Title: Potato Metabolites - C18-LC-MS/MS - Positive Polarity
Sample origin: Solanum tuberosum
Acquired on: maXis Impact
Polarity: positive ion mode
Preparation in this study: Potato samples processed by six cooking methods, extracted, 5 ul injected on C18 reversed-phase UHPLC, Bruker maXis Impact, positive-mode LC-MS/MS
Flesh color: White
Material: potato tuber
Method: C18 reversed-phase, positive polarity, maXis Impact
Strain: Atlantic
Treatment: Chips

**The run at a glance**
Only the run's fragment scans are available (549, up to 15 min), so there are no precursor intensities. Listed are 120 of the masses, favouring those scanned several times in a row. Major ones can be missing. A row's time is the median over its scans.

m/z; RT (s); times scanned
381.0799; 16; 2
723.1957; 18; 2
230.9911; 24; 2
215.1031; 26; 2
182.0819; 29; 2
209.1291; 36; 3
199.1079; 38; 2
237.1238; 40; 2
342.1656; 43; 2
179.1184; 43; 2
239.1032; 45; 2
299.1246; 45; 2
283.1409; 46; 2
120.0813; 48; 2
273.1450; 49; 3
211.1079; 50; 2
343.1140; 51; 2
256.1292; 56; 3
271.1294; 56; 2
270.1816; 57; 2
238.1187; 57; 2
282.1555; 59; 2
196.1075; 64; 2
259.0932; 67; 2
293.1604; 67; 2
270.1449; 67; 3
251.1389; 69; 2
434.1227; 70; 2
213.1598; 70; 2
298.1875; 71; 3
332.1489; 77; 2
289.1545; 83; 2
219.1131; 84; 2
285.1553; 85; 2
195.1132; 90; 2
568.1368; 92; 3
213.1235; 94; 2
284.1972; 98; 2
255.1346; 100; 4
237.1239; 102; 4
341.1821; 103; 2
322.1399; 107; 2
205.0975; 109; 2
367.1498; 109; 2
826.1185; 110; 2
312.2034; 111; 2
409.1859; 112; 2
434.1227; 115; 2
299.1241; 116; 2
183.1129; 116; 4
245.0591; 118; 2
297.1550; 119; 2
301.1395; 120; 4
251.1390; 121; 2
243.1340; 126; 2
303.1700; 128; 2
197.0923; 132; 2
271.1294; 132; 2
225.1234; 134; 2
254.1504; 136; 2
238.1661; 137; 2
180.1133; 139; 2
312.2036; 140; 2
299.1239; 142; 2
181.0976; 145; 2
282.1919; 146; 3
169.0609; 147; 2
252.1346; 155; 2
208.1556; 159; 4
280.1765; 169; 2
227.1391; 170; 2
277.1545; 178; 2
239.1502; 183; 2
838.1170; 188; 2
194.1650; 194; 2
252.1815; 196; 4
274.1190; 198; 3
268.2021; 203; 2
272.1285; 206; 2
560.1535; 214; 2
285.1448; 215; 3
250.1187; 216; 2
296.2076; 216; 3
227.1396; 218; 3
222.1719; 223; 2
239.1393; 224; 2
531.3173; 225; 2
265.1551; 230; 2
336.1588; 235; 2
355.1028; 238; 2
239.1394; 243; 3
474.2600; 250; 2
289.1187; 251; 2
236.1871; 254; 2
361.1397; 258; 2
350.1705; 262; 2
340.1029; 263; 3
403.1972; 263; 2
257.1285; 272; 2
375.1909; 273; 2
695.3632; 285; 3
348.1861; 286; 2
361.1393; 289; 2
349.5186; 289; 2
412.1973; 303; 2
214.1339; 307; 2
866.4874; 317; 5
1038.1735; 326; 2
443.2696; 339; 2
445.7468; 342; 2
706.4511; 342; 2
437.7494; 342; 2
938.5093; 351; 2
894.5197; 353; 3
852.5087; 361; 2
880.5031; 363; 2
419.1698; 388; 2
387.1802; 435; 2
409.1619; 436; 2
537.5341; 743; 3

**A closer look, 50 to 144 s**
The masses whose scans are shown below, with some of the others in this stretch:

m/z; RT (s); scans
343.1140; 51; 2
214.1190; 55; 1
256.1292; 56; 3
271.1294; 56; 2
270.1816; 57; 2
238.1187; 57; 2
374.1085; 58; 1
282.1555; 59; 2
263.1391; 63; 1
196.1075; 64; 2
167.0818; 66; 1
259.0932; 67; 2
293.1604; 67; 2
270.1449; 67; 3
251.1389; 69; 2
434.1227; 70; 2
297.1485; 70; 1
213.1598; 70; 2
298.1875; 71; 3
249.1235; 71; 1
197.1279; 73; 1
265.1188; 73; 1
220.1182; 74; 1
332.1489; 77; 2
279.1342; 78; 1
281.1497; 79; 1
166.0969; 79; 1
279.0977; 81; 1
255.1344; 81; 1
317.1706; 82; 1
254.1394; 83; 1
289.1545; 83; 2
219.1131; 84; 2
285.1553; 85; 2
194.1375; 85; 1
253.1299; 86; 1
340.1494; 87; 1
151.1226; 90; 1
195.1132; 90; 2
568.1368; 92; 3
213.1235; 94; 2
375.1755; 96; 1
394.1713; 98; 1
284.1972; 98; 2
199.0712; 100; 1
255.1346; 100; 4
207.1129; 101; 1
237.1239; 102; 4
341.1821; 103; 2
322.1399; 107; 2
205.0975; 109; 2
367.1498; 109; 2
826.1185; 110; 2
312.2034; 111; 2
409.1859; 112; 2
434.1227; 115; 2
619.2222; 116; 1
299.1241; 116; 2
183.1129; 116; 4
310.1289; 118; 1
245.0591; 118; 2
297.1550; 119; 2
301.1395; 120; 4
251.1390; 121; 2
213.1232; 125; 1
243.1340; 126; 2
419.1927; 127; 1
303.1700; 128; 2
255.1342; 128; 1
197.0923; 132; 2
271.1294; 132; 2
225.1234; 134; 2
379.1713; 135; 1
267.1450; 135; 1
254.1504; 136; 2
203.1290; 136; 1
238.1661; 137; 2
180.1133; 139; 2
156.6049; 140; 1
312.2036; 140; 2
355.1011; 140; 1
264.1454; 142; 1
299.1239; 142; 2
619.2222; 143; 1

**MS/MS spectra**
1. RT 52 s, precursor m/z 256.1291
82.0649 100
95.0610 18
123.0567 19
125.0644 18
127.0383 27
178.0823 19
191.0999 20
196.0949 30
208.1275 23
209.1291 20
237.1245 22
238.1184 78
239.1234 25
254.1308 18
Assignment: C11H18N3O4+; most likely C11H17N3O4 as [M+H]+. No structure assigned.

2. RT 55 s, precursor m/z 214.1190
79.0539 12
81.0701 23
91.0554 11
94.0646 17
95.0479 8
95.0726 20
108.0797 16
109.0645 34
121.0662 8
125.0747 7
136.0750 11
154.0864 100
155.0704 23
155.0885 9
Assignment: Best ion formula, uncertain: C9H16N3O3+.
Peak assignments: 155.0704 C8H11O3+ (loss of CH5N3); 154.0864 C8H12NO2+ (loss of CH4N2O); 136.0750 C8H10NO+ (loss of CH6N2O2); 109.0645 C7H9O+; 108.0797 C7H10N+; 94.0646 C6H8N+; 91.0554 C7H7+; 81.0701 C6H9+; 79.0539 C6H7+

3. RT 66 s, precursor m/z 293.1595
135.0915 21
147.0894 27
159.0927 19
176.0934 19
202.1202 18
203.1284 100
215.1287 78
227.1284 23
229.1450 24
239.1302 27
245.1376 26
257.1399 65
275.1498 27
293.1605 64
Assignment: C14H21N4O3+; most likely C14H20N4O3 as [M+H]+. No structure assigned.
Peak assignments: 293.1605 precursor; 275.1498 C14H19N4O2+ (loss of H2O); 257.1399 C14H17N4O+ (loss of 2 H2O); 245.1376 C13H17N4O+ (loss of CH4O2); 239.1302 C14H15N4+ (loss of 3 H2O); 229.1450 C13H17N4+ (loss of CH2O2 + H2O); 227.1284 C13H15N4+; 215.1287 C12H15N4+ (loss of C2H6O3); 203.1284 C11H15N4+ (loss of C3H6O3); 202.1202 C11H14N4+•; 176.0934 C10H12N2O+•; 159.0927 C10H11N2+; 135.0915 C8H11N2+

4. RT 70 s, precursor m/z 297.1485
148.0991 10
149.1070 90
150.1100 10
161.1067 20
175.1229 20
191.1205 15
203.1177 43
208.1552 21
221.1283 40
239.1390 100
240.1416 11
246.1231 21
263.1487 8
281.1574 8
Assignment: Low-mass fragments fit 161.1067 C10H13N2+, 149.1070 C9H13N2+. No formula scored well. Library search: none.

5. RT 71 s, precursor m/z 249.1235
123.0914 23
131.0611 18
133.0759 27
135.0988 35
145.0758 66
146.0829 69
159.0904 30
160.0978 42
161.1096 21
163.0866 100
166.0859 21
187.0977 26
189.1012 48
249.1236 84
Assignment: Best ion formula, uncertain: C13H17N2O3+.
Peak assignments: 249.1236 precursor; 189.1012 C11H13N2O+ (loss of C2H4O2); 187.0977 C12H13NO+•; 166.0859 C9H12NO2+ (loss of C4H5NO); 163.0866 C9H11N2O+ (loss of C4H6O2); 160.0978 C7H14NO3+ (loss of C6H3N); 159.0904 C10H11N2+ (loss of C3H6O3); 146.0829 C9H10N2+•; 145.0758 C9H9N2+; 133.0759 C8H9N2+; 131.0611 C8H7N2+; 123.0914 C7H11N2+

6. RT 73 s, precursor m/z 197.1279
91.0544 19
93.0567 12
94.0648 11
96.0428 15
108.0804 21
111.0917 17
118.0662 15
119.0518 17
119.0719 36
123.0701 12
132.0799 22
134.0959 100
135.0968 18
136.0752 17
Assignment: The ion is C10H17N2O2+.
Peak assignments: 136.0752 C8H10NO+ (loss of C2H7NO); 134.0959 C9H12N+ (loss of CH5NO2); 132.0799 C9H10N+; 119.0719 C8H9N+•; 118.0662 C8H8N+; 111.0917 C6H11N2+ (loss of C4H6O2); 108.0804 C7H10N+ (loss of C3H7NO2); 94.0648 C6H8N+; 93.0567 C6H7N+•; 91.0544 C7H7+

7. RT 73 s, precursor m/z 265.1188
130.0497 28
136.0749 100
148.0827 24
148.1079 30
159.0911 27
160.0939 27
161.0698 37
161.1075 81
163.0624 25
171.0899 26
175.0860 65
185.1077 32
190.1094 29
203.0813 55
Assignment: Best ion formula, uncertain: C13H17N2O4+.
Peak assignments: 203.0813 C11H11N2O2+ (loss of C2H6O2); 190.1094 C11H14N2O+•; 185.1077 C12H13N2+ (loss of CH4O4); 175.0860 C10H11N2O+ (loss of C3H6O3); 163.0624 C9H9NO2+•; 161.1075 C10H13N2+; 161.0698 C9H9N2O+; 159.0911 C10H11N2+; 136.0749 C8H10NO+; 130.0497 C5H8NO3+

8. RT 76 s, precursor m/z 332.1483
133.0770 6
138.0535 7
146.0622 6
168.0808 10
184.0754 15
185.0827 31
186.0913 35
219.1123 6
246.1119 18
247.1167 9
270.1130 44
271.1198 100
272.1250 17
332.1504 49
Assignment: The ion is C18H22NO5+.
Peak assignments: 332.1504 precursor; 271.1198 C16H17NO3+•; 270.1130 C16H16NO3+ (loss of C2H6O2); 246.1119 C14H16NO3+ (loss of C4H6O2); 186.0913 C12H12NO+; 185.0827 C12H11NO+•; 184.0754 C12H10NO+; 168.0808 C12H10N+

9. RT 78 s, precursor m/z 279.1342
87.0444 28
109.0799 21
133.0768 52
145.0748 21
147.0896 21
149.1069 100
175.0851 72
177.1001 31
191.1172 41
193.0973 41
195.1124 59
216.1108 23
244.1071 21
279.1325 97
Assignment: C14H19N2O4+ fits the precursor's mass; [M+H]+ of C14H18N2O4. Structure not assigned.
Peak assignments: 279.1325 precursor; 195.1124 C10H15N2O2+ (loss of C4H4O2); 193.0973 C10H13N2O2+ (loss of C4H6O2); 191.1172 C11H15N2O+ (loss of C3H4O3); 175.0851 C10H11N2O+; 149.1069 C9H13N2+; 145.0748 C9H9N2+; 133.0768 C8H9N2+; 87.0444 C4H7O2+

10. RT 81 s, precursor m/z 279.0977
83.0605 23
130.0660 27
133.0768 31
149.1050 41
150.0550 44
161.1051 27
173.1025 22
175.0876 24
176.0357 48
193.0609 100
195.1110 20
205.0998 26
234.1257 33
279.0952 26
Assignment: Best ion formula, uncertain: C13H15N2O5+.

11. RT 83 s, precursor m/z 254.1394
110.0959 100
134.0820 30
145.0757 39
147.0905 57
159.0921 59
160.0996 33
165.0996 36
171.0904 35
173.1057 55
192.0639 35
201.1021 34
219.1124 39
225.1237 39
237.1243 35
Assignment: Low-mass fragments fit 145.0757 C9H9N2+, 110.0959 C7H12N+. Tentative formulas, best first: C14H16N5+ 0.16. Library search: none.

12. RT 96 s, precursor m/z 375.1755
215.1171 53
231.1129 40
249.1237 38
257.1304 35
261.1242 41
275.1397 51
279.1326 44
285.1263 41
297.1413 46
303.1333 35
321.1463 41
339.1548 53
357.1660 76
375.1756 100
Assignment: C16H27N2O8+; most likely C16H26N2O8 as [M+H]+. No structure assigned.
Peak assignments: 375.1756 precursor; 357.1660 C16H25N2O7+ (loss of H2O); 339.1548 C16H23N2O6+ (loss of 2 H2O); 321.1463 C16H21N2O5+ (loss of 3 H2O); 303.1333 C16H19N2O4+; 279.1326 C14H19N2O4+; 275.1397 C15H19N2O3+; 261.1242 C14H17N2O3+; 249.1237 C13H17N2O3+; 231.1129 C13H15N2O2+; 215.1171 C13H15N2O+

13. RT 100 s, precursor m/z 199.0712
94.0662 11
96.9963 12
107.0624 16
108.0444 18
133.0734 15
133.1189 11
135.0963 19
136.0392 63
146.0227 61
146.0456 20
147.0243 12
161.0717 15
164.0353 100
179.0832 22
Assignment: The ion is C8H11N2O4+.
Chance of each structure for C8H7NO4 [M+NH4]+: 3-Aminophthalic acid, Nc1cccc(C(=O)O)c1C(=O)O, p=24%; other, p=76%
Peak assignments: 164.0353 C8H6NO3+ (loss of H2O + NH3); 146.0456 C5H8NO4+ (loss of C3H3N); 136.0392 C7H6NO2+ (loss of CH5NO2); 108.0444 C6H6NO+ (loss of C2H5NO3); 94.0662 C6H8N+

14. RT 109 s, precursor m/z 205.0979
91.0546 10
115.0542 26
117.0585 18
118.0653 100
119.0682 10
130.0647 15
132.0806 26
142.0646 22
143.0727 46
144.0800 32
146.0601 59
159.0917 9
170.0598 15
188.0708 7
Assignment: Putatively Tryptophan (C11H12N2O2, [M+H]+): C(c1c[nH]c2ccccc12)C(N)C(=O)O Regioisomers cannot be ruled out by MS2.
Peak assignments: 188.0708 C11H10NO2+ (loss of NH3); 170.0598 C11H8NO+ (loss of H2O + NH3); 159.0917 C10H11N2+ tryptophan immonium; 146.0601 C9H8NO+ (loss of C2H5NO); 144.0800 C10H10N+ (loss of CH3NO2); 143.0727 C10H9N+•; 142.0646 C10H8N+ (loss of CH5NO2); 132.0806 C9H10N+ from *Cc1c[nH]c2ccccc12; 130.0647 C9H8N+ indolylmethyl (quinolinium); 118.0653 C8H8N+ from *c1c[nH]c2ccccc12; 115.0542 C9H7+ (loss of C2H6N2O2); 91.0546 C7H7+

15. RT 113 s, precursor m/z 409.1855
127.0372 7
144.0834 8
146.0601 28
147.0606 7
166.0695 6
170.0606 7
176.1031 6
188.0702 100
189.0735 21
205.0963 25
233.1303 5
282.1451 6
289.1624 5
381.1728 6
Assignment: Comes out with scan 14, and together they fit one molecule, C11H12N2O2, as [M+H]+ there and [2M+H]+ here. That would make the ion C22H25N4O4+.
Peak assignments: 282.1451 C13H20N3O4+; 205.0963 C11H13N2O2+; 188.0702 C11H10NO2+; 176.1031 C6H14N3O3+; 170.0606 C11H8NO+; 146.0601 C9H8NO+

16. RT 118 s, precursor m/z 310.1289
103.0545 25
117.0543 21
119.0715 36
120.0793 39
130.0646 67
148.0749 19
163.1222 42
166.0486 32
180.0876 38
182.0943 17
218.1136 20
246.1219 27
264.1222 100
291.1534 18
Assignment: Best ion formula, uncertain: C15H20NO6+.

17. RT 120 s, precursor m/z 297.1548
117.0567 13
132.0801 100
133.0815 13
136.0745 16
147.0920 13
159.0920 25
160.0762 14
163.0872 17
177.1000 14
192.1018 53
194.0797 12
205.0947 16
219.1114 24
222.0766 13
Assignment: No formula scored well. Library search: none.

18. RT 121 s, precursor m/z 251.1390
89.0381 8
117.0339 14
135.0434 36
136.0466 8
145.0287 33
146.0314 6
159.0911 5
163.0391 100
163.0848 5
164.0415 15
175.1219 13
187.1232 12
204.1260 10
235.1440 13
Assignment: Likely Caffeoyl putrescin, NCCCCNC(=O)C=Cc1ccc(O)c(O)c1 (C13H18N2O3, [M+H]+).
Chance of each structure for C13H18N2O3 [M+H]+: Caffeoyl putrescin, NCCCCNC(=O)C=Cc1ccc(O)c(O)c1, p=83%; other, p=17%
Peak assignments: 187.1232 C12H15N2+ (loss of CH2O2 + H2O); 175.1219 C11H15N2+ (loss of C2H4O3); 163.0391 C9H7O3+ caffeoyl acylium; 159.0911 C10H11N2+ (loss of C3H8O3); 135.0434 C8H7O2+ from *C=Cc1ccc(O)c(O)c1; 117.0339 C8H5O+; 89.0381 C7H5+

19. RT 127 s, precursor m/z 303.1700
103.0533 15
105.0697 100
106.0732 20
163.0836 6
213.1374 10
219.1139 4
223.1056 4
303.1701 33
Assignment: Best ion formula, uncertain: C17H23N2O3+.
Peak assignments: 303.1701 precursor; 219.1139 C12H15N2O2+ (loss of C5H8O); 213.1374 C14H17N2+ (loss of C3H6O3); 105.0697 C8H9+; 103.0533 C8H7+

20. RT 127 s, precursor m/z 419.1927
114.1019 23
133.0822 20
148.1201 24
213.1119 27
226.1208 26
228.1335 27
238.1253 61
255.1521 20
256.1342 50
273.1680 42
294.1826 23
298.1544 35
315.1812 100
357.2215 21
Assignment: Low-mass fragments fit 114.1019 C5H12N3+. No formula scored well. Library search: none.

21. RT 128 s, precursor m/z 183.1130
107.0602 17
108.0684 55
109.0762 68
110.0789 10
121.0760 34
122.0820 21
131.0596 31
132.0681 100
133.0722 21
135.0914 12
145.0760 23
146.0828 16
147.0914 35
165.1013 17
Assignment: C9H15N2O2+; most likely C9H14N2O2 as [M+H]+. No structure assigned. Class: Diazines.
Peak assignments: 165.1013 C9H13N2O+ (loss of H2O); 146.0828 C9H10N2+•; 135.0914 C8H11N2+ (loss of CH4O2); 132.0681 C8H8N2+•; 131.0596 C8H7N2+; 121.0760 C7H9N2+ (loss of C2H6O2); 109.0762 C6H9N2+ (loss of C3H6O2); 108.0684 C6H8N2+•; 107.0602 C6H7N2+ (loss of C3H8O2)

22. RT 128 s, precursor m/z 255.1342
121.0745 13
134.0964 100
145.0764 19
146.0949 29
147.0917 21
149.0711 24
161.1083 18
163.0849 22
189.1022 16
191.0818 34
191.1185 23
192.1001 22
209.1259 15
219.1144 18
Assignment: C12H19N2O4+; most likely C12H18N2O4 as [M+H]+. No structure assigned.
Peak assignments: 191.1185 C11H15N2O+ (loss of CH2O2 + H2O); 191.0818 C10H11N2O2+; 189.1022 C11H13N2O+; 161.1083 C10H13N2+ (loss of C2H6O4); 149.0711 C8H9N2O+; 145.0764 C9H9N2+; 134.0964 C9H12N+

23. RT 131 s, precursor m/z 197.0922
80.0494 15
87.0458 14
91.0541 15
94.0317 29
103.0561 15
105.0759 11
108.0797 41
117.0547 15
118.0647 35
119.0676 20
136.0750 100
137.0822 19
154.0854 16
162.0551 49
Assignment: C9H13N2O3+; most likely C9H12N2O3 as [M+H]+. No structure assigned.
Peak assignments: 162.0551 C9H8NO2+ (loss of H2O + NH3); 154.0854 C8H12NO2+ (loss of HNCO); 137.0822 C8H11NO+•; 136.0750 C8H10NO+ (loss of CH3NO2); 118.0647 C8H8N+ (loss of CH5NO3); 117.0547 C5H9O3+ (loss of C4H4N2); 108.0797 C7H10N+ (loss of C2H3NO3); 91.0541 C7H7+; 80.0494 C5H6N+

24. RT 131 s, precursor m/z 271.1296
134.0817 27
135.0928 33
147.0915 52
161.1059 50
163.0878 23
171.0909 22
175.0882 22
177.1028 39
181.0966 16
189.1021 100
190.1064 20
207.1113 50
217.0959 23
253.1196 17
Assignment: C12H19N2O5+; most likely C12H18N2O5 as [M+H]+. No structure assigned.
Peak assignments: 253.1196 C12H17N2O4+ (loss of H2O); 217.0959 C12H13N2O2+ (loss of 3 H2O); 207.1113 C11H15N2O2+ (loss of CH2O2 + H2O); 189.1021 C11H13N2O+; 181.0966 C9H13N2O2+ (loss of C3H6O3); 177.1028 C10H13N2O+ (loss of C2H6O4); 171.0909 C11H11N2+; 135.0928 C8H11N2+; 134.0817 C5H12NO3+

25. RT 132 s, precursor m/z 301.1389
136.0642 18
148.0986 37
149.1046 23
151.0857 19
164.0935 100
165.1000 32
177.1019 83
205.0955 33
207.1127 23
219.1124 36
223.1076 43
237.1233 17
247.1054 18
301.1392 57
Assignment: Best ion formula, uncertain: C13H21N2O6+. A better scan would help confirm this.
Peak assignments: 301.1392 precursor; 237.1233 C12H17N2O3+ (loss of CH2O2 + H2O); 223.1076 C11H15N2O3+ (loss of C2H6O3); 219.1124 C12H15N2O2+; 207.1127 C11H15N2O2+ (loss of C2H6O4); 205.0955 C11H13N2O2+; 177.1019 C10H13N2O+; 164.0935 C9H12N2O+•; 151.0857 C8H11N2O+; 148.0986 C9H12N2+•; 136.0642 C7H8N2O+•

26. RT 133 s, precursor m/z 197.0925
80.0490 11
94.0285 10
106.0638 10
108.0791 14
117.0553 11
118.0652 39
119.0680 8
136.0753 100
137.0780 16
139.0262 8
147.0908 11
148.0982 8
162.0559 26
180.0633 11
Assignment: The ion is C9H13N2O3+.
Peak assignments: 162.0559 C9H8NO2+ (loss of H2O + NH3); 136.0753 C8H10NO+ (loss of CH3NO2); 118.0652 C8H8N+ (loss of CH5NO3); 117.0553 C5H9O3+ (loss of C4H4N2); 106.0638 C7H8N+ (loss of C2H5NO3); 94.0285 C5H4NO+; 80.0490 C5H6N+

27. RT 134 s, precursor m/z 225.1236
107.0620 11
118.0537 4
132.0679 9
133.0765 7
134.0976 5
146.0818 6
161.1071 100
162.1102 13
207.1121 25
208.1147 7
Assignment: C11H17N2O3+; most likely C11H16N2O3 as [M+H]+. No structure assigned.
Peak assignments: 207.1121 C11H15N2O2+ (loss of H2O); 161.1071 C10H13N2+ (loss of CH2O2 + H2O); 146.0818 C6H12NO3+ (loss of C5H5N); 133.0765 C8H9N2+ (loss of C3H8O3)

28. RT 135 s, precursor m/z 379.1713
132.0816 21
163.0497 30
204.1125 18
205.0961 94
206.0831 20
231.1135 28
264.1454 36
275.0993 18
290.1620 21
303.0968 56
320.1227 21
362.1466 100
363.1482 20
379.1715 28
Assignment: C16H23N6O5+; most likely C16H22N6O5 as [M+H]+. No structure assigned.
Peak assignments: 379.1715 precursor; 362.1466 C16H20N5O5+ (loss of NH3); 320.1227 C15H18N3O5+ (loss of CH5N3); 290.1620 C14H20N5O2+ (loss of C2H3NO3); 275.0993 C12H13N5O3+•; 264.1454 C12H18N5O2+; 231.1135 C13H15N2O2+; 206.0831 C14H10N2+•; 205.0961 C11H13N2O2+; 204.1125 C11H14N3O+; 163.0497 C8H7N2O2+; 132.0816 C9H10N+

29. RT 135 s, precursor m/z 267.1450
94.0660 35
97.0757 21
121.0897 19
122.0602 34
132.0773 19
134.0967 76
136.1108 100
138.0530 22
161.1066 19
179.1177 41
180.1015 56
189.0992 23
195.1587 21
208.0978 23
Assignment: C12H19N4O3+ fits the precursor's mass; [M+H]+ of C12H18N4O3. Structure not assigned.
Peak assignments: 208.0978 C11H14NO3+ (loss of CH5N3); 189.0992 C6H13N4O3+ (loss of C6H6); 180.1015 C10H14NO2+ (loss of C2H5N3O); 179.1177 C10H15N2O+ (loss of C2H4N2O2); 161.1066 C10H13N2+; 138.0530 C5H6N4O+•; 136.1108 C9H14N+; 134.0967 C9H12N+; 132.0773 C4H10N3O2+; 122.0602 C7H8NO+; 121.0897 C8H11N+•; 97.0757 C5H9N2+; 94.0660 C6H8N+

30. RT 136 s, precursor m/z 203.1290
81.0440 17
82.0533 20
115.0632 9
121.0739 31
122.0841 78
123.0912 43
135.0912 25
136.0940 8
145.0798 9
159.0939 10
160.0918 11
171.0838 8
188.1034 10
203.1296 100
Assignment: C11H15N4+; most likely C11H14N4 as [M+H]+. No structure assigned.
Peak assignments: 203.1296 precursor; 135.0912 C8H11N2+ (loss of C3H4N2); 123.0912 C7H11N2+ (loss of C4H4N2); 122.0841 C7H10N2+•; 81.0440 C4H5N2+

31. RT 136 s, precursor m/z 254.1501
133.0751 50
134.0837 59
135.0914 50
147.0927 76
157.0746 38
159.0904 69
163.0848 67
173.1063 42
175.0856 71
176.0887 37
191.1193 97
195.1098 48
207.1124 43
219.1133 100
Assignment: C12H20N3O3+; most likely C12H19N3O3 as [M+H]+. No structure assigned.
Peak assignments: 219.1133 C12H15N2O2+ (loss of H2O + NH3); 207.1124 C11H15N2O2+ (loss of CH5NO); 175.0856 C10H11N2O+; 173.1063 C11H13N2+; 159.0904 C10H11N2+; 135.0914 C8H11N2+; 134.0837 C8H10N2+•; 133.0751 C8H9N2+

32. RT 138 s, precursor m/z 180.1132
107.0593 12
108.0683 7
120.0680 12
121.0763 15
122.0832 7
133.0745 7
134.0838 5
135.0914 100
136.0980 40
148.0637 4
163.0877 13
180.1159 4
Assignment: C9H14N3O+; most likely C9H13N3O as [M+H]+. No structure assigned.
Peak assignments: 163.0877 C9H11N2O+ (loss of NH3); 135.0914 C8H11N2+ (loss of CH3NO); 121.0763 C7H9N2+ (loss of C2H5NO); 120.0680 C7H8N2+•; 107.0593 C6H7N2+ (loss of C3H7NO)

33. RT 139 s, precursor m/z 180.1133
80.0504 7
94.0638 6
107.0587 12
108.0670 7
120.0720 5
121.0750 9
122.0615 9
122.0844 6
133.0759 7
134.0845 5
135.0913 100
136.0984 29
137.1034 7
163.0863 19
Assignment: C9H14N3O+; most likely C9H13N3O as [M+H]+. No structure assigned.
Peak assignments: 163.0863 C9H11N2O+ (loss of NH3); 136.0984 C8H12N2+•; 135.0913 C8H11N2+ (loss of CH3NO); 133.0759 C8H9N2+ (loss of CH5NO); 121.0750 C7H9N2+ (loss of C2H5NO); 80.0504 C5H6N+

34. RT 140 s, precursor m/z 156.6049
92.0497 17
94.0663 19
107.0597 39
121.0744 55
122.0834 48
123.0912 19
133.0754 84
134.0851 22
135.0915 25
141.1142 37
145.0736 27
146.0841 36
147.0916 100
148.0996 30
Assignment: No formula scored well. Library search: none.

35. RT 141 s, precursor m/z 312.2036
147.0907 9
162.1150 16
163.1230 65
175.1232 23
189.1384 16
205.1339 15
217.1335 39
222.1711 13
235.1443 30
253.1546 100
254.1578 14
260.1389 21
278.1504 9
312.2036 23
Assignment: Best ion formula, uncertain: C14H26N5O3+.
Peak assignments: 312.2036 precursor; 253.1546 C13H21N2O3+ (loss of CH5N3); 235.1443 C13H19N2O2+ (loss of CH7N3O); 222.1711 C11H20N5+ (loss of C3H6O3); 217.1335 C13H17N2O+; 205.1339 C12H17N2O+; 189.1384 C12H17N2+; 175.1232 C11H15N2+; 163.1230 C10H15N2+; 162.1150 C10H14N2+•

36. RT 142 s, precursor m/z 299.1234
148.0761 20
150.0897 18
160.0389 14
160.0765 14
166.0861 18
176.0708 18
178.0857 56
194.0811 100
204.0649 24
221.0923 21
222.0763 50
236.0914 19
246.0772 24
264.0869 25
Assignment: Best ion formula, uncertain: C13H19N2O6+.
Peak assignments: 264.0869 C13H14NO5+ (loss of H2O + NH3); 246.0772 C13H12NO4+ (loss of 2 H2O + NH3); 236.0914 C12H14NO4+ (loss of CH5NO2); 222.0763 C11H12NO4+ (loss of C2H7NO2); 221.0923 C11H13N2O3+ (loss of C2H6O3); 204.0649 C11H10NO3+; 194.0811 C10H12NO3+; 178.0857 C10H12NO2+; 176.0708 C10H10NO2+; 166.0861 C9H12NO2+; 160.0765 C10H10NO+; 160.0389 C9H6NO2+; 148.0761 C9H10NO+

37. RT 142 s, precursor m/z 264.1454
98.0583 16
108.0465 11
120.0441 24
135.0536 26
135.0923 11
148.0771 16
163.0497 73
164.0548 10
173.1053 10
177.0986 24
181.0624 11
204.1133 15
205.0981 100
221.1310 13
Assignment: Best ion formula, uncertain: C12H18N5O2+.
Peak assignments: 205.0981 C11H13N2O2+ (loss of CH5N3); 204.1133 C11H14N3O+ (loss of CH4N2O); 181.0624 C11H7N3+•; 163.0497 C8H7N2O2+; 135.0923 C8H11N2+; 135.0536 C5H5N5+•; 120.0441 C7H6NO+

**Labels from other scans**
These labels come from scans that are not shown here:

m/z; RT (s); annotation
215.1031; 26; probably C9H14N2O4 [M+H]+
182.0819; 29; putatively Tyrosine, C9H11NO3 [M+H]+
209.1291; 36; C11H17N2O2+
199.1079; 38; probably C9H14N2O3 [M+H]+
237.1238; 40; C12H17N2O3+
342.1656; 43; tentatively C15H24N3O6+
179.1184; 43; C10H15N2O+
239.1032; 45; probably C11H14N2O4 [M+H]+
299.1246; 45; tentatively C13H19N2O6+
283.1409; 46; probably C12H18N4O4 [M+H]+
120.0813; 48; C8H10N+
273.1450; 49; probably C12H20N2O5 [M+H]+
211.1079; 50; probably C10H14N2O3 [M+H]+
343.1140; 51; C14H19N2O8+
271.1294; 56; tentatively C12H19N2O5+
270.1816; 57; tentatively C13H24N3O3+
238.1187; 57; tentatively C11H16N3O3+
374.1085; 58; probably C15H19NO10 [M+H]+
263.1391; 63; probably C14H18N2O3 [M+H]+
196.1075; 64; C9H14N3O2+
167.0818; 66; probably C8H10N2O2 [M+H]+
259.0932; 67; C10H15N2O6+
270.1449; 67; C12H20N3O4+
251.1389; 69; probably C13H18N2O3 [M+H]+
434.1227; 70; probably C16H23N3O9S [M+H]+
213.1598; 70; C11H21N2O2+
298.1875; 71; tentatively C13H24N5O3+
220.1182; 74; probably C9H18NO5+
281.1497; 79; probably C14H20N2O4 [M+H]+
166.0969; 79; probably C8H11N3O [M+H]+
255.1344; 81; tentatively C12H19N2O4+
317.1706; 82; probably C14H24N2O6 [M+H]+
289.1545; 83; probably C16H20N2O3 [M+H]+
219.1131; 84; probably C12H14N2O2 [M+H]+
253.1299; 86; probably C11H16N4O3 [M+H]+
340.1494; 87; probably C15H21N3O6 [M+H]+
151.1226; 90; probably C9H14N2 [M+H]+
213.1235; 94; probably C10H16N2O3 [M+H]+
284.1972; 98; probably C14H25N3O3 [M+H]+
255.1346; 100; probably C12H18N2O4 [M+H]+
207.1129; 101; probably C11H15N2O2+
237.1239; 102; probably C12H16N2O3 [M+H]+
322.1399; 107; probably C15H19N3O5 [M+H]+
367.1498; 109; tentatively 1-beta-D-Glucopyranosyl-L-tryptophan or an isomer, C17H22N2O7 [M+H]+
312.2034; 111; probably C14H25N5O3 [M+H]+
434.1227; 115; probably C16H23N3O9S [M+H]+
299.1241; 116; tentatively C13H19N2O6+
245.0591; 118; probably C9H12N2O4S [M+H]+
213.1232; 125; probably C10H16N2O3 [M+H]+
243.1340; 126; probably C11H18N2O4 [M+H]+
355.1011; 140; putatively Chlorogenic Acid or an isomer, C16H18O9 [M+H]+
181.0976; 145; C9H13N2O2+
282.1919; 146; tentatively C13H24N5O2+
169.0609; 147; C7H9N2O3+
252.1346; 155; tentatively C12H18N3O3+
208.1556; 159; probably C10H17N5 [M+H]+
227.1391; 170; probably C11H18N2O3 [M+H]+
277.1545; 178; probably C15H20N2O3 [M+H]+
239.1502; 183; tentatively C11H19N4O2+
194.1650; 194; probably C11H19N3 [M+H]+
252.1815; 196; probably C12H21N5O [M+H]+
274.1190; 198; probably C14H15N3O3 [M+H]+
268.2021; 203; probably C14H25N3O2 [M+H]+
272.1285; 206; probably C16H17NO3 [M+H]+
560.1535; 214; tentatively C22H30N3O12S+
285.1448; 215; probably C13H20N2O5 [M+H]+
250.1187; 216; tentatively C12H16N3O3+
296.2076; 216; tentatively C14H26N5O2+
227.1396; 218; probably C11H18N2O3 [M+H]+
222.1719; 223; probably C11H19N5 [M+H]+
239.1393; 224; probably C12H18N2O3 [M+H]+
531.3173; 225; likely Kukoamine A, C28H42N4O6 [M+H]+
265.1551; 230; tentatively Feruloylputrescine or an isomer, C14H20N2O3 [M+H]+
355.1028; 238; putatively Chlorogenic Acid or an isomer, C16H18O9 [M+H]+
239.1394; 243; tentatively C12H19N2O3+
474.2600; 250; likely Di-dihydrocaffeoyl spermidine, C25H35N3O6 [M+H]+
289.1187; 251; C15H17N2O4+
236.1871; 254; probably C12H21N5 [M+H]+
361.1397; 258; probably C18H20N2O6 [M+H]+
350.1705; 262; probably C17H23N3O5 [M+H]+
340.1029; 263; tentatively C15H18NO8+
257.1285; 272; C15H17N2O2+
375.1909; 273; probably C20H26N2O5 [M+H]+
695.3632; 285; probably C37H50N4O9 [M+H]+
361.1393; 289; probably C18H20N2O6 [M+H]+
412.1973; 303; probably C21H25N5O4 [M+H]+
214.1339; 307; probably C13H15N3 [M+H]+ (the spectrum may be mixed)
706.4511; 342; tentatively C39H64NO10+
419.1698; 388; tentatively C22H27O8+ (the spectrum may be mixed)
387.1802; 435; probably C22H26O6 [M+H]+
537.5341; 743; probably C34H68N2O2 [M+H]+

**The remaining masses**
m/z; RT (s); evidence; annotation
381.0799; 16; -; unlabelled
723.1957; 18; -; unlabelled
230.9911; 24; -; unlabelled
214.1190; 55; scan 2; tentatively C9H16N3O3+
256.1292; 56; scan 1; probably C11H17N3O4 [M+H]+
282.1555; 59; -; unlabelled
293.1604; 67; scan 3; probably C14H20N4O3 [M+H]+
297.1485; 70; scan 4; unlabelled
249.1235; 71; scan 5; tentatively C13H17N2O3+
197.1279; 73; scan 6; C10H17N2O2+
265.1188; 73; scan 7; tentatively C13H17N2O4+
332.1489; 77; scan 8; C18H22NO5+
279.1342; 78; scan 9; probably C14H18N2O4 [M+H]+
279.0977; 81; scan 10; tentatively C13H15N2O5+
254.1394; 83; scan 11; unlabelled
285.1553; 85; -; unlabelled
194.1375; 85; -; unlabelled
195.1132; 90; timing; probably [M+H-H2O]+ of the molecule that gives 213.1235 (C10H16N2O3)
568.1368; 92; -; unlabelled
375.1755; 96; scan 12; probably C16H26N2O8 [M+H]+
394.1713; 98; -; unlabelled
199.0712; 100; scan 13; C8H11N2O4+
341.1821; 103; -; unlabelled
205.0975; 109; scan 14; putatively Tryptophan, C11H12N2O2 [M+H]+
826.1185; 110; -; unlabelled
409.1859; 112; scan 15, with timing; probably [2M+H]+ of the molecule that gives 205.0975 (putatively Tryptophan)
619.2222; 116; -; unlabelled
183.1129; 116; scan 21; probably C9H14N2O2 [M+H]+
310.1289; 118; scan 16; tentatively C15H20NO6+
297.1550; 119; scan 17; unlabelled
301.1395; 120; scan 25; tentatively C13H21N2O6+
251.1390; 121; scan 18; likely Caffeoyl putrescin, C13H18N2O3 [M+H]+
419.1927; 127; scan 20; unlabelled
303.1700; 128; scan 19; tentatively C17H23N2O3+
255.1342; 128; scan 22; probably C12H18N2O4 [M+H]+
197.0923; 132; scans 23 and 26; probably C9H12N2O3 [M+H]+
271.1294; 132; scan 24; probably C12H18N2O5 [M+H]+
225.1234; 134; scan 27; probably C11H16N2O3 [M+H]+
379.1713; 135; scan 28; probably C16H22N6O5 [M+H]+
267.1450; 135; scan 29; probably C12H18N4O3 [M+H]+
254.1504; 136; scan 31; probably C12H19N3O3 [M+H]+
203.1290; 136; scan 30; probably C11H14N4 [M+H]+
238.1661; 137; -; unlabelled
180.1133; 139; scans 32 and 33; probably C9H13N3O [M+H]+
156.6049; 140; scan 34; unlabelled
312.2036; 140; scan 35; tentatively C14H26N5O3+
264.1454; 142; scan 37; tentatively C12H18N5O2+
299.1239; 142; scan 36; tentatively C13H19N2O6+
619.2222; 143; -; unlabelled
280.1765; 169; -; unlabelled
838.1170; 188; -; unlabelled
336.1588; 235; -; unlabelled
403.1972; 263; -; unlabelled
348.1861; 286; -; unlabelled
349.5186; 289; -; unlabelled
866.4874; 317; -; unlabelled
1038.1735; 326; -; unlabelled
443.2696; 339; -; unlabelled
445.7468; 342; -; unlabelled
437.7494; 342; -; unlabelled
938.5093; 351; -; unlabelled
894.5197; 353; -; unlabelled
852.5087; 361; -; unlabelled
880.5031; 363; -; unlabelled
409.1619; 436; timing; probably [M+Na]+ of the molecule that gives 387.1802 (C22H26O6)

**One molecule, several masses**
- At 94 s, 2 masses probably come from one molecule, C10H16N2O3: 213.1235 [M+H]+ and 195.1132 [M+H-H2O]+.
- At 109 s, 2 masses probably come from one molecule, putatively Tryptophan (C11H12N2O2): 205.0975 [M+H]+ and 409.1859 [2M+H]+.
- At 435 s, 2 masses probably come from one molecule, C22H26O6: 387.1802 [M+H]+ and 409.1619 [M+Na]+.